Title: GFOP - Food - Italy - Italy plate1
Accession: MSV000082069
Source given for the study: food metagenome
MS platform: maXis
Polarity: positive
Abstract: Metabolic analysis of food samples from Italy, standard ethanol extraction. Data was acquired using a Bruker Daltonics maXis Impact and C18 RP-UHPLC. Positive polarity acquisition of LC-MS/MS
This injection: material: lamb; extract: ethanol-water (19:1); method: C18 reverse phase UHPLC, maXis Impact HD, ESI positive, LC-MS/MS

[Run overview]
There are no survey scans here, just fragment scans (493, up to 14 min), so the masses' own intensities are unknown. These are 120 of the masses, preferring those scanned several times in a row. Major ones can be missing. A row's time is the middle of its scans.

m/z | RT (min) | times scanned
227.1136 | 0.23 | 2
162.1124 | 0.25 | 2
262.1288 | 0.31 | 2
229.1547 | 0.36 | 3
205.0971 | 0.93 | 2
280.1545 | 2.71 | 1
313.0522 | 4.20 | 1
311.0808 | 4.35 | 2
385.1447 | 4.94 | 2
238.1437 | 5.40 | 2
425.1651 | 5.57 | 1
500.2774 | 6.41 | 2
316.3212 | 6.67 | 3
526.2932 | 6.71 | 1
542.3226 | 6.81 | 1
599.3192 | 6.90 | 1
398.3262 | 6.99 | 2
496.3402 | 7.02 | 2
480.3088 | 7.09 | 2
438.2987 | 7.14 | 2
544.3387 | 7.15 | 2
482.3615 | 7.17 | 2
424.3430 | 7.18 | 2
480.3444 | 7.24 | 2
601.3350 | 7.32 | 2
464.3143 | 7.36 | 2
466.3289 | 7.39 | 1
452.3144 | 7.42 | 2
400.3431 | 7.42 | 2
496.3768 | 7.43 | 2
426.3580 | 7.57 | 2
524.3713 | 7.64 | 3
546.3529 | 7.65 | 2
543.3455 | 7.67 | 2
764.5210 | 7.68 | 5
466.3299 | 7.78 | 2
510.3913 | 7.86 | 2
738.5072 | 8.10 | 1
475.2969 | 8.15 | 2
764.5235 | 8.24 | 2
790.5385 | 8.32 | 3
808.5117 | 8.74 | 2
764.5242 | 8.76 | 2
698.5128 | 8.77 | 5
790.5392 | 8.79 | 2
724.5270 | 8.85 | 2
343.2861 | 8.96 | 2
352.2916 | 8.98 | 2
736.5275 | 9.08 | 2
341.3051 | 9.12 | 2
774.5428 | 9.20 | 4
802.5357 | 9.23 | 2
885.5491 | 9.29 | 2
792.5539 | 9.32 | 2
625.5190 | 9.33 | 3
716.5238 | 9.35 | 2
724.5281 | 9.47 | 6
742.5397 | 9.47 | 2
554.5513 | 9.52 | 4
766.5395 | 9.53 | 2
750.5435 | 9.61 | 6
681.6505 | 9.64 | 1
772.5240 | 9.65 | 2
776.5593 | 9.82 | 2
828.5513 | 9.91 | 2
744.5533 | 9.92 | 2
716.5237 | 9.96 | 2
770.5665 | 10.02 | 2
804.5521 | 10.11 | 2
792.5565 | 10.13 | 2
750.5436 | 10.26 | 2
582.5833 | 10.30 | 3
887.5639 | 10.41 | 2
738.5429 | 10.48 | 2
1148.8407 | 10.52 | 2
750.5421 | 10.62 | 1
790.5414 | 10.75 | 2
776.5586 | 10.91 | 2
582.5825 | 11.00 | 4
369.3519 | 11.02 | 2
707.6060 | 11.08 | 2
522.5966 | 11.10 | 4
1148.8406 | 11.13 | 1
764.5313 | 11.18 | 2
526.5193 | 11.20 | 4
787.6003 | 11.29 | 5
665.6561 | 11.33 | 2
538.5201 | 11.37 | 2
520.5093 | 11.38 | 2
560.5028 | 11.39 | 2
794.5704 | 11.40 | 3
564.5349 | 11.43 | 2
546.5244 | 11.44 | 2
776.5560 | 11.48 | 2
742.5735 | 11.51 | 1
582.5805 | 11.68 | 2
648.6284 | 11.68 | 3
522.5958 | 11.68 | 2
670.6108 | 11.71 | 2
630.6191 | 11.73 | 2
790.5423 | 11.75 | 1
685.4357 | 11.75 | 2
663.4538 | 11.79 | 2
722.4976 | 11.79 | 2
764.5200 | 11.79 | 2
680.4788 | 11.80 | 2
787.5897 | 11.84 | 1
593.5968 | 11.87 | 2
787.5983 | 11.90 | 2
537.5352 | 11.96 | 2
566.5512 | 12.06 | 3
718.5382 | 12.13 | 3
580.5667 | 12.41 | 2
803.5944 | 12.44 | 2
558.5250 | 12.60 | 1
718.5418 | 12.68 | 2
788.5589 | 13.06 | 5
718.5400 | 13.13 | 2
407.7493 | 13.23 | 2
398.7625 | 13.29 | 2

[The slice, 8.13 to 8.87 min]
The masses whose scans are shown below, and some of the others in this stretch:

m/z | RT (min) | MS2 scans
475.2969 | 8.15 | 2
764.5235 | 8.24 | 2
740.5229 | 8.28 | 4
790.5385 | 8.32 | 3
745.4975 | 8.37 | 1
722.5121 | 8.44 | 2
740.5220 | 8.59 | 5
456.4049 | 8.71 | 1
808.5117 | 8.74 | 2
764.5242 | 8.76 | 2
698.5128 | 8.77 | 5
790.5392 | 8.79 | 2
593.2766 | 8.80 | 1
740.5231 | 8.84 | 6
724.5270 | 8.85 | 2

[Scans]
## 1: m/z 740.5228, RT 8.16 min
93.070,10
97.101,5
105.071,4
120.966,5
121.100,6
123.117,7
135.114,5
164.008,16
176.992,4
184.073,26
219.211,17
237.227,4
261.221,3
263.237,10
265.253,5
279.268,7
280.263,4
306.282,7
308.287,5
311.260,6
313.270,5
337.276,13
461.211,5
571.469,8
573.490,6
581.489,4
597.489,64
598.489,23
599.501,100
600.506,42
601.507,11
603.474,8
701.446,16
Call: Fragment formulas: 603.474 C34H68O6P+, 599.501 C39H67O4+, 597.489 C39H65O4+, 263.237 C18H31O+, 219.211 C16H27+, 93.070 C7H9+. Ion formula C41H75NO8P+; adduct and structure open.

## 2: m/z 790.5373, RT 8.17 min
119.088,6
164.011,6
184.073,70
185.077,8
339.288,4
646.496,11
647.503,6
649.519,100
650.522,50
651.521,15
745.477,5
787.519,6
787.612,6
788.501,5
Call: Fragment formulas: 646.496 C39H69NO4P+, 164.011 C4H7NO4P+. Ion formula C45H77NO8P+; adduct and structure open.

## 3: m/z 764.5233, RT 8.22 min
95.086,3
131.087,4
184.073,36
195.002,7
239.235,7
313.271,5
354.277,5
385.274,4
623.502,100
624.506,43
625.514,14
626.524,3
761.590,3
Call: Ion formula C43H75NO8P+; adduct and structure open.

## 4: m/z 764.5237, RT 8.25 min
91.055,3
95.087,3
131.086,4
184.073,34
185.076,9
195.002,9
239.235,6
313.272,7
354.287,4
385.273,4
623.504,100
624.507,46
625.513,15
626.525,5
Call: Ion formula C43H75NO8P+; adduct and structure open.

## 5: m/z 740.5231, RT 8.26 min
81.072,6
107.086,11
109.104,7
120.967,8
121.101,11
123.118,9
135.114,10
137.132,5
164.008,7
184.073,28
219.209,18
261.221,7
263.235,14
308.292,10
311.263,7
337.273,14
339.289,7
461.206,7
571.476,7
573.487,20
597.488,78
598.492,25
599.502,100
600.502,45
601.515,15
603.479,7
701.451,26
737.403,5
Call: Fragment formulas: 599.502 C39H67O4+, 573.487 C37H65O4+. Ion formula C41H75NO8P+; adduct and structure open.

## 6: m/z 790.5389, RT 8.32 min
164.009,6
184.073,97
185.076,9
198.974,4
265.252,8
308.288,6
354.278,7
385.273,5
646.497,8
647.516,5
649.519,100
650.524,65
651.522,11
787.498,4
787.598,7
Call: Peaks explained: 647.516 C40H72O4P+, 646.497 C39H69NO4P+, 385.273 C25H37O3+, 265.252 C18H33O+. Ion formula C45H77NO8P+; adduct and structure open.

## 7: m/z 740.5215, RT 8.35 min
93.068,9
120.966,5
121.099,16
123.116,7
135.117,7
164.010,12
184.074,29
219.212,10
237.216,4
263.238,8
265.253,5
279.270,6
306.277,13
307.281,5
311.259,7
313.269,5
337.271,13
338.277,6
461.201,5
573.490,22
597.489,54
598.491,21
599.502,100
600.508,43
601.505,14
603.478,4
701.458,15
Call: Fragment formulas: 599.502 C39H67O4+, 597.489 C39H65O4+. Ion formula C41H75NO8P+; adduct and structure open.

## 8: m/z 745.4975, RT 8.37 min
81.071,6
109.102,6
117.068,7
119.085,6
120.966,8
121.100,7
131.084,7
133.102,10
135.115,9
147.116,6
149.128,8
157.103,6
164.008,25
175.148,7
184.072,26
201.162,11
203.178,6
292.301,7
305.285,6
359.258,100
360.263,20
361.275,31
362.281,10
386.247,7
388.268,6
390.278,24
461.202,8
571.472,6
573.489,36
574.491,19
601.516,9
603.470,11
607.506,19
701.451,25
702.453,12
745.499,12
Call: Low-mass fragments fit 149.128 C6H17N2O2+, 147.116 C11H15+, 119.085 C9H11+, 109.102 C8H13+, 81.071 C6H9+.

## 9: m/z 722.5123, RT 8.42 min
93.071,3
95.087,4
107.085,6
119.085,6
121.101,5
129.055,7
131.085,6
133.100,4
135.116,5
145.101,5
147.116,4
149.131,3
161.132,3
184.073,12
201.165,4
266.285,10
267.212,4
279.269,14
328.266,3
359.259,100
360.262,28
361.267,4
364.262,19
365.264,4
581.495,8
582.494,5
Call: Assigned product ions: 581.495 C39H65O3+, 359.259 C23H35O3+, 279.269 C19H35O+, 266.285 C18H36N+, 131.085 C10H11+, 129.055 C6H9O3+. Ion formula C41H73NO7P+; adduct and structure open.

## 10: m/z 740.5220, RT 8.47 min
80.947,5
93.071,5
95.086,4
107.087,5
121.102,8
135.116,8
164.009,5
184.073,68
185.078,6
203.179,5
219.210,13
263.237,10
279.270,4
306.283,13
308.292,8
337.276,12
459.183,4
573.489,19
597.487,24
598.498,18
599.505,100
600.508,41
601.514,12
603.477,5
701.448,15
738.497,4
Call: Ion formula C41H75NO8P+; adduct and structure open.

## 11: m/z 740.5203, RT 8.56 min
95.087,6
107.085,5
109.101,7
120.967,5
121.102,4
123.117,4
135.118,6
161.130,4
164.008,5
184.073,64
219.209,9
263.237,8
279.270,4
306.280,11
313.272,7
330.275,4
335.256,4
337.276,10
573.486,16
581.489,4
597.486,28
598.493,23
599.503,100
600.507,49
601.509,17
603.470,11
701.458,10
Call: Assigned product ions: 599.503 C39H67O4+, 573.486 C37H65O4+, 306.280 C20H36NO+, 263.237 C18H31O+, 135.118 C10H15+, 109.101 C8H13+. Ion formula C41H75NO8P+; adduct and structure open.

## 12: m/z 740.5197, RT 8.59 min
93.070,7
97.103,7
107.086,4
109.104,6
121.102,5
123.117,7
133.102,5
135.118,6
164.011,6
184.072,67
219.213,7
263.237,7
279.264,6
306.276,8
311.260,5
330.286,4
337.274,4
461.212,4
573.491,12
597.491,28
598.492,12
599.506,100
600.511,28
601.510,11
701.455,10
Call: Fragments: 599.506 C39H67O4+, 263.237 C18H31O+, 123.117 C9H15+. Ion formula C41H75NO8P+; adduct and structure open. Likely class: Glycerophospholipids.

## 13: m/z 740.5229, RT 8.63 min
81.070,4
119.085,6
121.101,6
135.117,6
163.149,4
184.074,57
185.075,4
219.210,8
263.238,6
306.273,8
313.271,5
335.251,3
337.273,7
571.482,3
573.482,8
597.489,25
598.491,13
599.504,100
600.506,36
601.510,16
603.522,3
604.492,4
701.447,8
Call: Fragments: 599.504 C39H67O4+, 597.489 C39H65O4+, 337.273 C21H37O3+, 219.210 C16H27+. Ion formula C41H75NO8P+; adduct and structure open.

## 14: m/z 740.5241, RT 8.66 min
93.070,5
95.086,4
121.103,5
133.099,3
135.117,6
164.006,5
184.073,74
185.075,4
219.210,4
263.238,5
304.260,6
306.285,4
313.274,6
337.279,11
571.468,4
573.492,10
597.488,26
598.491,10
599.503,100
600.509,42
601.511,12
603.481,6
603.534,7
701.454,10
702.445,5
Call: Assigned product ions: 603.534 C39H71O4+, 599.503 C39H67O4+, 313.274 C19H37O3+, 135.117 C10H15+. Ion formula C41H75NO8P+; adduct and structure open.

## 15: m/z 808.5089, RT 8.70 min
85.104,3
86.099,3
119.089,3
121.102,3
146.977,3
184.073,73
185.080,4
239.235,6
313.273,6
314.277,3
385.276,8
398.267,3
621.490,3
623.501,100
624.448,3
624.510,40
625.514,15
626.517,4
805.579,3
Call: Fragment formulas: 624.510 C37H71NO4P+, 313.273 C19H37O3+. Ion formula C44H75NO10P+; adduct and structure open.

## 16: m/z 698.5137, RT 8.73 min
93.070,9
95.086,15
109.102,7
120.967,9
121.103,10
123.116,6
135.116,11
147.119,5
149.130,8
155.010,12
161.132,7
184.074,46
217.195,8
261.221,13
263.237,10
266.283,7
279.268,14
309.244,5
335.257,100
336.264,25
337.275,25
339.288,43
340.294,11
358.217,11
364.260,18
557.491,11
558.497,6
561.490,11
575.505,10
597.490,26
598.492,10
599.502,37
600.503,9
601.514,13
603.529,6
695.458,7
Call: Fragments: 599.502 C39H67O4+, 597.490 C39H65O4+, 364.260 C18H39NO4P+, 339.288 C21H39O3+, 337.275 C21H37O3+, 335.257 C21H35O3+. Ion formula C39H73NO7P+; adduct and structure open.

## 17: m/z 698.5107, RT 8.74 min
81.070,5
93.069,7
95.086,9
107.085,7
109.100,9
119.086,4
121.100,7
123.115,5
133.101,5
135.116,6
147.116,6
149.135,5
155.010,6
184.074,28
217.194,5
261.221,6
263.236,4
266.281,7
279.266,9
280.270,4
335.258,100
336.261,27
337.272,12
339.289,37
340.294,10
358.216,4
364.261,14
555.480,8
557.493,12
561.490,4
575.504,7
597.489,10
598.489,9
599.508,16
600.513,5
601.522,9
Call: Fragments: 364.261 C18H39NO4P+, 339.289 C21H39O3+, 335.258 C21H35O3+. Ion formula C39H73NO7P+; adduct and structure open.

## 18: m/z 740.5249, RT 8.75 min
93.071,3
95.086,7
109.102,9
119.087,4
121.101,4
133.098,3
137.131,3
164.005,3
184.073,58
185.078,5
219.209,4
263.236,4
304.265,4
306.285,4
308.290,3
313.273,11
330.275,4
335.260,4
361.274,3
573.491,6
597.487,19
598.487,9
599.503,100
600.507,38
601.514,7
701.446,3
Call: Fragment formulas: 599.503 C39H67O4+, 313.273 C19H37O3+, 263.236 C18H31O+, 95.086 C7H11+. Ion formula C41H75NO8P+; adduct and structure open.

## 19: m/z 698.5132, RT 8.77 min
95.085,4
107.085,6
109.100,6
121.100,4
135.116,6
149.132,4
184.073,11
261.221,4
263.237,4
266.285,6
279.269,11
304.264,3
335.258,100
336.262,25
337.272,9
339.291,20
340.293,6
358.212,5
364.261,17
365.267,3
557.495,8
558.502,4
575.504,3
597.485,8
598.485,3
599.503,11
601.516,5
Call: Peaks explained: 599.503 C39H67O4+, 557.495 C37H65O3+, 364.261 C18H39NO4P+, 339.291 C21H39O3+, 335.258 C21H35O3+, 279.269 C19H35O+. Ion formula C39H73NO7P+; adduct and structure open.

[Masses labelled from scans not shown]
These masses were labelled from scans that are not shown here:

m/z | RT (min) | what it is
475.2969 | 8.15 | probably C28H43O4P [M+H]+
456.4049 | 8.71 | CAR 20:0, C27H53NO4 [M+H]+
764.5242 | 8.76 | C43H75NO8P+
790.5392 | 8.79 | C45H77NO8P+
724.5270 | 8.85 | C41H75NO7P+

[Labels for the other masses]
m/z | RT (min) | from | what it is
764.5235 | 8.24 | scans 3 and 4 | C43H75NO8P+
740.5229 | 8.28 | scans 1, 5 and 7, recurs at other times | C41H75NO8P+ (perhaps background, or a peak's tail)
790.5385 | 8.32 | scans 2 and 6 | C45H77NO8P+
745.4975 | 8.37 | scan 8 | not assigned
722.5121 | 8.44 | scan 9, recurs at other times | C41H73NO7P+ (perhaps background, or a peak's tail)
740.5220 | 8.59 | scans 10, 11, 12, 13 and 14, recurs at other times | C41H75NO8P+ (perhaps background, or a peak's tail)
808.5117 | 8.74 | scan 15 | probably C44H75NO10P+
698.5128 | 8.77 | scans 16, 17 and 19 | C39H73NO7P+
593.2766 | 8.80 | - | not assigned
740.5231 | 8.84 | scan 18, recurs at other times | C41H75NO8P+ (perhaps background, or a peak's tail)